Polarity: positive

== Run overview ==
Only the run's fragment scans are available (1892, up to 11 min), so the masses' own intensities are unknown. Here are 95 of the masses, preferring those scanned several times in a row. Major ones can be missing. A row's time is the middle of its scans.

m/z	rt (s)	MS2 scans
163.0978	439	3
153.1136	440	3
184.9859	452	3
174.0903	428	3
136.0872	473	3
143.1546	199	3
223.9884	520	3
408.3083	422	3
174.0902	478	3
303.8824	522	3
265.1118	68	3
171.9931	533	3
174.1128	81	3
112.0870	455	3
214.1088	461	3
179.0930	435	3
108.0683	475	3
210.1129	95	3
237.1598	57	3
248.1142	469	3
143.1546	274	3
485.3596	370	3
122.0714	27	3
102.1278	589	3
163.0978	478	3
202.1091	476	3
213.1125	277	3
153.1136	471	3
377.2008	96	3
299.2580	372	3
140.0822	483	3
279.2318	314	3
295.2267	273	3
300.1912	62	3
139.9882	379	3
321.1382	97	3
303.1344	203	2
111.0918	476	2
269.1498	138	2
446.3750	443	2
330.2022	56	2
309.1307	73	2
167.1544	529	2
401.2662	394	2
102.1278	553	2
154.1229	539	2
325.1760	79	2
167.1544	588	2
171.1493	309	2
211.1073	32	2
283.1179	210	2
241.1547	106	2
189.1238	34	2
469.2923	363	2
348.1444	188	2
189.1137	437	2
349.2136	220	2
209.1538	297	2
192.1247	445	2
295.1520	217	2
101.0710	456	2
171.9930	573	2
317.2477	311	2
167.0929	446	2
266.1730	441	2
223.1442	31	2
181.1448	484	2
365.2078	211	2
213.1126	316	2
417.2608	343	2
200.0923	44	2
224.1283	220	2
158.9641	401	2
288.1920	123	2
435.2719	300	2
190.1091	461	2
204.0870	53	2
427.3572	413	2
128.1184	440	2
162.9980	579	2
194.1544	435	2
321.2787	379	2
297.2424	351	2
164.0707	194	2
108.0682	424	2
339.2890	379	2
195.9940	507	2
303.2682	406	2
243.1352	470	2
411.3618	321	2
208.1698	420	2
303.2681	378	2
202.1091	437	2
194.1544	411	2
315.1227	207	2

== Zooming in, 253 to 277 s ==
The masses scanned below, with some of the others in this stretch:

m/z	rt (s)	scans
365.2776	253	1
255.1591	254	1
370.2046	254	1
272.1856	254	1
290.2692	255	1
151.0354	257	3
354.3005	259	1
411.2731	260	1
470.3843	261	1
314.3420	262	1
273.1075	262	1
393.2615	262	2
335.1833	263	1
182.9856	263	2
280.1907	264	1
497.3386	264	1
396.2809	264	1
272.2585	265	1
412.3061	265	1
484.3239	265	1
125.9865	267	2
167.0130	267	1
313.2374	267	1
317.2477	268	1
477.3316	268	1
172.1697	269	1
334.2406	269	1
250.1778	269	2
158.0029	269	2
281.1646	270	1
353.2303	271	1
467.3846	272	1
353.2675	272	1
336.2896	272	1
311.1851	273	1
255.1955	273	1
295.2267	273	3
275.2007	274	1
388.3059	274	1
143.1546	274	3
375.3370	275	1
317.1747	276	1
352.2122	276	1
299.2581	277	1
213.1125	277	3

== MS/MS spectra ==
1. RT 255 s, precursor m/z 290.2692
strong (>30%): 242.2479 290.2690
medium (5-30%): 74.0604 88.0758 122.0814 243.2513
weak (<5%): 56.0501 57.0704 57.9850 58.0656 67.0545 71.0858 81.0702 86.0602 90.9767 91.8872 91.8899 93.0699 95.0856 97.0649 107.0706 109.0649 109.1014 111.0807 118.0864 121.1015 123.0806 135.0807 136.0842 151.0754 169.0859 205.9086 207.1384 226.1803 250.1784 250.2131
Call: Best ion formula, uncertain: C16H36NO3+. Estimated probability 0.86.
Structure candidates for C16H32O3 [M+NH4]+, most likely first: 16-hydroxypalmitic acid, O=C(O)CCCCCCCCCCCCCCCO: 0.07; hydroxyhexadecanoate, CCCCCCCCCCCCCCC(O)C(=O)O: 0.03; something else: 0.90
Peak assignments: 56.0501 C3H6N+; 57.0704 C4H9+; 58.0656 C3H8N+; 67.0545 C5H7+; 71.0858 C5H11+; 74.0604 C3H8NO+; 81.0702 C6H9+; 86.0602 C4H8NO+; 88.0758 C4H10NO+; 93.0699 C7H9+; 95.0856 C7H11+; 97.0649 C6H9O+; 107.0706 C4H11O3+; 109.0649 C7H9O+; 109.1014 C8H13+; 111.0807 C7H11O+; 118.0864 C5H12NO2+; 121.1015 C9H13+; 122.0814 C4H12NO3+; 123.0806 C8H11O+; 242.2479 C15H32NO+; 290.2690 C16H36NO3+ precursor

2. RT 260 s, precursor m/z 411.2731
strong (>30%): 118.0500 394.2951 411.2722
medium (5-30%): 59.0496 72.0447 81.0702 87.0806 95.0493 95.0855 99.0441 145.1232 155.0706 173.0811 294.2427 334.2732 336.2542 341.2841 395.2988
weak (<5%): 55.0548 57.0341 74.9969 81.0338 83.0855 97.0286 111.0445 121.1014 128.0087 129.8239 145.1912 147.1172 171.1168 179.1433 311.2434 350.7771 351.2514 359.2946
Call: Best ion formula, uncertain: C21H40NaO6+. Another ion of the same compound would help confirm this. Some main peaks are unassigned, so the spectrum may be mixed.

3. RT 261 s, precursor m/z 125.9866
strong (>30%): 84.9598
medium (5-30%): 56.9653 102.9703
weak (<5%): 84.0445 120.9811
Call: Likely calcium adduct ion: CaC3H4NO2+. Estimated probability 0.65.

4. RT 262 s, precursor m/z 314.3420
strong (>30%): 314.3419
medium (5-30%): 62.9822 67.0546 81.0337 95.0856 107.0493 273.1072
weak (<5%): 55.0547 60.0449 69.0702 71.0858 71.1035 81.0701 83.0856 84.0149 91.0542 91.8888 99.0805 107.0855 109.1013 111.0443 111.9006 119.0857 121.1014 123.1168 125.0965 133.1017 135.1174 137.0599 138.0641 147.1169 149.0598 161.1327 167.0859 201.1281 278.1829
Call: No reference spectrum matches. Formula: undetermined. Small ions: 111.0443 C6H7O2+, 109.1013 C8H13+, 107.0855 C8H11+, 107.0493 C7H7O+, 99.0805 C6H11O+, 95.0856 C7H11+, 91.0542 C7H7+, 83.0856 C6H11+, 81.0701 C6H9+, 81.0337 C5H5O+, 71.0858 C5H11+, 69.0702 C5H9+, 67.0546 C5H7+, 60.0449 C2H6NO+, 55.0547 C4H7+. Often a marker: 91.0542 (benzyl or tropylium); isomers are possible.

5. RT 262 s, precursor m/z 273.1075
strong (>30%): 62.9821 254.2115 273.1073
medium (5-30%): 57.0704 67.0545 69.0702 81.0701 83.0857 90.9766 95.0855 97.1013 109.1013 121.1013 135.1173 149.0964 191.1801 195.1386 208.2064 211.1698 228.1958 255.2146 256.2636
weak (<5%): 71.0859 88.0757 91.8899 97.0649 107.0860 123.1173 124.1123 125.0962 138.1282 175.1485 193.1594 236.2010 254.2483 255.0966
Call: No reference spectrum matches. Formula: undetermined. Small ions: 121.1013 C9H13+, 95.0855 C7H11+, 83.0857 C6H11+, 81.0701 C6H9+, 69.0702 C5H9+, 67.0545 C5H7+, 57.0704 C4H9+.

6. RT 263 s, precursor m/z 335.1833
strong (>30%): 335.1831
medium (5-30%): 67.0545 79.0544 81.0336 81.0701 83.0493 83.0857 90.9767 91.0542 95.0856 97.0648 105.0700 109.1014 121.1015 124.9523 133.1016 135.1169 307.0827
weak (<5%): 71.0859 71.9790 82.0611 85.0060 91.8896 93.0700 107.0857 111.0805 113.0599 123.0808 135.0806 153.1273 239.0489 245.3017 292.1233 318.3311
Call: Best ion formula, uncertain: C17H28NaO5+. Another ion of the same compound would help confirm this. Estimated probability 0.75.
Peak assignments: 67.0545 C5H7+; 71.0859 C5H11+; 79.0544 C6H7+; 81.0336 C5H5O+; 81.0701 C6H9+; 83.0493 C5H7O+; 83.0857 C6H11+; 91.0542 C7H7+; 93.0700 C7H9+; 95.0856 C7H11+; 97.0648 C6H9O+; 105.0700 C8H9+; 107.0857 C8H11+; 109.1014 C8H13+; 111.0805 C7H11O+; 113.0599 C6H9O2+; 121.1015 C9H13+; 123.0808 C8H11O+; 133.1016 C10H13+; 135.0806 C9H11O+; 135.1169 C10H15+; 153.1273 C10H17O+; 335.1831 C17H28NaO5+ precursor

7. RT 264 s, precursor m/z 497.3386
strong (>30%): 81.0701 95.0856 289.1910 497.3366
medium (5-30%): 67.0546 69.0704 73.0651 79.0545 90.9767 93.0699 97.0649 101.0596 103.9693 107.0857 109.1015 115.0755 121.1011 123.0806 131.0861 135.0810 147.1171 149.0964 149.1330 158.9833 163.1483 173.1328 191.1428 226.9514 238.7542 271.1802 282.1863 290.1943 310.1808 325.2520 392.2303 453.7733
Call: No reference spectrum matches. Ranked ion formulas (unconfirmed): C30H45N2O4+ 0.15. Small ions: 173.1328 C13H17+, 163.1483 C12H19+, 149.1330 C11H17+, 149.0964 C10H13O+, 147.1171 C11H15+, 135.0810 C9H11O+, 131.0861 C10H11+, 123.0806 C8H11O+, 121.1011 C9H13+, 115.0755 C6H11O2+, 109.1015 C8H13+, 107.0857 C8H11+, 101.0596 C5H9O2+, 97.0649 C6H9O+, 95.0856 C7H11+, 93.0699 C7H9+, 81.0701 C6H9+, 79.0545 C6H7+, 73.0651 C4H9O+, 69.0704 C5H9+, 67.0546 C5H7+.

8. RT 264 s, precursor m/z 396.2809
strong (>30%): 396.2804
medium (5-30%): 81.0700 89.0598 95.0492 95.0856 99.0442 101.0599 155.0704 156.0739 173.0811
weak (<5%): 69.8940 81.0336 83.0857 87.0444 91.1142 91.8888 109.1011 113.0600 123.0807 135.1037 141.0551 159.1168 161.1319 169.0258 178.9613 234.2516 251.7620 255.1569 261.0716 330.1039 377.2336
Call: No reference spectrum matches. Formula: undetermined. Small ions: 173.0811 C8H13O4+, 159.1168 C12H15+, 155.0704 C8H11O3+, 141.0551 C7H9O3+, 123.0807 C8H11O+, 113.0600 C6H9O2+, 109.1011 C8H13+, 101.0599 C5H9O2+, 99.0442 C5H7O2+, 95.0856 C7H11+, 95.0492 C6H7O+, 89.0598 C4H9O2+, 87.0444 C4H7O2+, 83.0857 C6H11+, 81.0700 C6H9+, 81.0336 C5H5O+. Often a marker: 89.0598 (polyethylene glycol unit); isomers are possible.

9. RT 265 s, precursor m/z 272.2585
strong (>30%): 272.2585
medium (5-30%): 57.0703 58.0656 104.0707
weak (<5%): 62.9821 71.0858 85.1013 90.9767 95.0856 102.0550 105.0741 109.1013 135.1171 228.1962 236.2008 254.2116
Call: [M+H]+ of C16H33NO2; a weak lead is 2-(Dodecyldimethylammonio)acetate, CCCCCCCCCCCC[N+](C)(C)CC(=O)[O-] or something close to it. Estimated probability 0.68. Likely class: Carboxylic acids and derivatives.
Peak assignments: 57.0703 C4H9+; 58.0656 C3H8N+; 71.0858 C5H11+; 85.1013 C6H13+; 104.0707 C4H10NO2+; 272.2585 C16H34NO2+ precursor

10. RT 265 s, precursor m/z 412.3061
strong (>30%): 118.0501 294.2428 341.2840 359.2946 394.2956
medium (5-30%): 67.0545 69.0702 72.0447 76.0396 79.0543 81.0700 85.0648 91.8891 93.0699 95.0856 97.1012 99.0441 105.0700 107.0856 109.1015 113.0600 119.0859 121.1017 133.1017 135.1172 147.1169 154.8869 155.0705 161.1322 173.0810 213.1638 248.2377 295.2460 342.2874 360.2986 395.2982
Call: C23H42NO5+; most likely C23H41NO5 as [M+H]+. No structure assigned. This scan alone may not settle the call. Estimated probability 0.85.
Peak assignments: 67.0545 C5H7+; 69.0702 C5H9+; 72.0447 C3H6NO+; 76.0396 C2H6NO2+; 79.0543 C6H7+; 81.0700 C6H9+; 85.0648 C5H9O+; 93.0699 C7H9+; 95.0856 C7H11+; 97.1012 C7H13+; 99.0441 C5H7O2+; 105.0700 C8H9+; 107.0856 C8H11+; 109.1015 C8H13+; 113.0600 C6H9O2+; 118.0501 C4H8NO3+; 119.0859 C9H11+; 121.1017 C9H13+; 133.1017 C10H13+; 135.1172 C10H15+; 147.1169 C11H15+; 155.0705 C8H11O3+; 161.1322 C12H17+; 173.0810 C8H13O4+; 213.1638 C16H21+; 248.2377 C17H30N+; 294.2428 C18H32NO2+; 394.2956 C23H40NO4+

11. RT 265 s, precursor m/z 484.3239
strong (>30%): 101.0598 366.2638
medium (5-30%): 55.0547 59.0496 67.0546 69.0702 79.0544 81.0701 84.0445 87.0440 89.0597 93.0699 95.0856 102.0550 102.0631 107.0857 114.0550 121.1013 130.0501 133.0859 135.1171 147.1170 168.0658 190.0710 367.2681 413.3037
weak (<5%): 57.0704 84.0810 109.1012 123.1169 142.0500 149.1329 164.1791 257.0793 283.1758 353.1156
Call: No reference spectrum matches. Ranked ion formulas (unconfirmed): C24H47NNaO7+ 0.08. Small ions: 168.0658 C8H10NO3+, 147.1170 C11H15+, 135.1171 C10H15+, 133.0859 C6H13O3+, 130.0501 C5H8NO3+, 121.1013 C9H13+, 114.0550 C5H8NO2+, 107.0857 C8H11+, 102.0550 C4H8NO2+, 101.0598 C5H9O2+, 95.0856 C7H11+, 93.0699 C7H9+, 89.0597 C4H9O2+, 87.0440 C4H7O2+, 84.0445 C4H6NO+, 81.0701 C6H9+, 79.0544 C6H7+, 69.0702 C5H9+, 67.0546 C5H7+, 59.0496 C3H7O+, 55.0547 C4H7+.

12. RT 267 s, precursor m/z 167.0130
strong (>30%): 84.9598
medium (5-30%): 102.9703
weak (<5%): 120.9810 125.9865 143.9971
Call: Likely inorganic or metal-containing ion. Estimated probability 0.80.

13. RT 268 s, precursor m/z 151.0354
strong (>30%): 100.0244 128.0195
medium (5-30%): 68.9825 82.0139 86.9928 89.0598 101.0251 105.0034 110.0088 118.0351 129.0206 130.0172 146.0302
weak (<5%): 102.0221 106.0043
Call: Likely magnesium adduct ion: MgC5H7N2O2+. Estimated probability 0.79.

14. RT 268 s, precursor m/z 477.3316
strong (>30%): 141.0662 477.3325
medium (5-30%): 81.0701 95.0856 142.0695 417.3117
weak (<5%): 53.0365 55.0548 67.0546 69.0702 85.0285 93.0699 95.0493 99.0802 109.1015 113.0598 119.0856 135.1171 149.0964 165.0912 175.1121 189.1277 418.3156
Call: Best ion formula, uncertain: C27H45N2O5+. This scan alone may not settle the call. Estimated probability 0.80.
Peak assignments: 81.0701 C6H9+; 95.0856 C7H11+; 141.0662 C6H9N2O2+; 149.0964 C10H13O+; 417.3117 C25H41N2O3+; 477.3325 C27H45N2O5+ precursor

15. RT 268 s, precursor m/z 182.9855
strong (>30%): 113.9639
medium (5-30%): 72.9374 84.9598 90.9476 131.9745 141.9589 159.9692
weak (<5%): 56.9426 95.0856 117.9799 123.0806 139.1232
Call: Likely inorganic or metal-containing ion. Estimated probability 0.80.

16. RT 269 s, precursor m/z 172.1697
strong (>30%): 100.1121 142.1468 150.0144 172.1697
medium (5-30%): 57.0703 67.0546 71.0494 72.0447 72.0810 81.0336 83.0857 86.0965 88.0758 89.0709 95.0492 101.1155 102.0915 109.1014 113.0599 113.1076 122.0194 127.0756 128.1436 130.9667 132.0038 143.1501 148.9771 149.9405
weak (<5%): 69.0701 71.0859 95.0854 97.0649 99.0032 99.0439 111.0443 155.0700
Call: C10H22NO+; most likely C10H21NO as [M+H]+. No structure assigned.

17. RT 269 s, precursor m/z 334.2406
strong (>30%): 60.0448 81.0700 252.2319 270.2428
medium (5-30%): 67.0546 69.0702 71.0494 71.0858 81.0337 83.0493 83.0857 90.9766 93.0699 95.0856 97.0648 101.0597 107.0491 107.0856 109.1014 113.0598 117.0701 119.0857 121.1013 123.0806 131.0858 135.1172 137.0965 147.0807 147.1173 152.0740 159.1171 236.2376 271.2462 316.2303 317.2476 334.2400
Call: Best ion formula, uncertain: C17H36NO3S+. Another ion of the same compound would help confirm this. Estimated probability 0.74.
Peak assignments: 60.0448 C2H6NO+; 67.0546 C5H7+; 69.0702 C5H9+; 71.0494 C4H7O+; 71.0858 C5H11+; 81.0337 C5H5O+; 81.0700 C6H9+; 83.0493 C5H7O+; 83.0857 C6H11+; 93.0699 C7H9+; 95.0856 C7H11+; 97.0648 C6H9O+; 101.0597 C5H9O2+; 107.0491 C7H7O+; 107.0856 C8H11+; 109.1014 C8H13+; 113.0598 C6H9O2+; 117.0701 C9H9+; 119.0857 C9H11+; 121.1013 C9H13+; 123.0806 C8H11O+; 131.0858 C10H11+; 135.1172 C10H15+; 137.0965 C9H13O+; 147.0807 C10H11O+; 147.1173 C11H15+; 152.0740 C5H14NO2S+; 159.1171 C12H15+; 236.2376 C16H30N+; 252.2319 C16H30NO+; 270.2428 C16H32NO2+; 316.2303 C17H34NO2S+; 334.2400 C17H36NO3S+ precursor

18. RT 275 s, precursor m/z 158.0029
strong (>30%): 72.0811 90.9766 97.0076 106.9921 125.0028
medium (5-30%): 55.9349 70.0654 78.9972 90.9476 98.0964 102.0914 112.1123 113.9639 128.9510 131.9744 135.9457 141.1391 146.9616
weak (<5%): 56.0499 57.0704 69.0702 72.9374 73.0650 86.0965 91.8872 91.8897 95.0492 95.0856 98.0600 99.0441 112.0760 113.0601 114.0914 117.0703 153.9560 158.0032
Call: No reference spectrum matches. Formula: undetermined.

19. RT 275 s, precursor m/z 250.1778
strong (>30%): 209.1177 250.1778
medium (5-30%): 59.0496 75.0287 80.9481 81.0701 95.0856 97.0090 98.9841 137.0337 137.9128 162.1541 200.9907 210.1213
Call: The ion is C13H25NNaO2+. Another ion of the same compound would help confirm this.

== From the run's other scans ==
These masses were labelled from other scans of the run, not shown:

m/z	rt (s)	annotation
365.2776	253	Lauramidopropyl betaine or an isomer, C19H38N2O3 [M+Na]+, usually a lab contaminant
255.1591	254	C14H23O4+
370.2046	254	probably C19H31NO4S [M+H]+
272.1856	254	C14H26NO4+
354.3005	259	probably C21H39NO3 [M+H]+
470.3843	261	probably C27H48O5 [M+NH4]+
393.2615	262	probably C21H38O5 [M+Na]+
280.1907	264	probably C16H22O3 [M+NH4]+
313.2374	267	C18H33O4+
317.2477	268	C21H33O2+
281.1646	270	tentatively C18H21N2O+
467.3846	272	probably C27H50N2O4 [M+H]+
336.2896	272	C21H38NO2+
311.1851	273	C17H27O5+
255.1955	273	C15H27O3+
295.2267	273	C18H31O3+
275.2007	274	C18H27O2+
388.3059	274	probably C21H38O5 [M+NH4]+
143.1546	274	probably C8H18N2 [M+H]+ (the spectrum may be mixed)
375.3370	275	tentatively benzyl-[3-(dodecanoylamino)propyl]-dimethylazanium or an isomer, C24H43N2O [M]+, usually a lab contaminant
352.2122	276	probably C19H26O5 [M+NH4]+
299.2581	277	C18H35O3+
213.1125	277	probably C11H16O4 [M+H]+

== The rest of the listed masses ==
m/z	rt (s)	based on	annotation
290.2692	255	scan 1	tentatively C16H36NO3+
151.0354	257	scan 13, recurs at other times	probably a magnesium adduct ion (perhaps background, or a peak's tail)
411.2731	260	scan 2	tentatively C21H40NaO6+ (the spectrum may be mixed)
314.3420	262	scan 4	unknown
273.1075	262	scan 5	unknown
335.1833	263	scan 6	tentatively C17H28NaO5+
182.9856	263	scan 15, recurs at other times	probably an inorganic or metal-containing ion (perhaps background, or a peak's tail)
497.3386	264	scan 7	unknown
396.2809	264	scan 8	unknown
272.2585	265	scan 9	tentatively 2-(Dodecyldimethylammonio)acetate or an isomer, C16H33NO2 [M+H]+, usually a lab contaminant
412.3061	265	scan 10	probably C23H41NO5 [M+H]+
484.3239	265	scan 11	unknown
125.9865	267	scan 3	probably a calcium adduct ion
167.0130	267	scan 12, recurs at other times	probably an inorganic or metal-containing ion (perhaps background, or a peak's tail)
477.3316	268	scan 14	tentatively C27H45N2O5+
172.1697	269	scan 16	probably C10H21NO [M+H]+
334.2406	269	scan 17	tentatively C17H36NO3S+
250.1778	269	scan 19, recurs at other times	probably C13H25NNaO2+ (perhaps background, or a peak's tail)
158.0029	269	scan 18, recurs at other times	unknown (perhaps background, or a peak's tail)
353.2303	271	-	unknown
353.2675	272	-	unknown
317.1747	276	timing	probably [M+H-H2O]+ of the molecule that gives 352.2122 (C19H26O5)

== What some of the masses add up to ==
- At 276 s, 2 masses probably come from one molecule, C19H26O5: 352.2122 [M+NH4]+ and 317.1747 [M+H-H2O]+.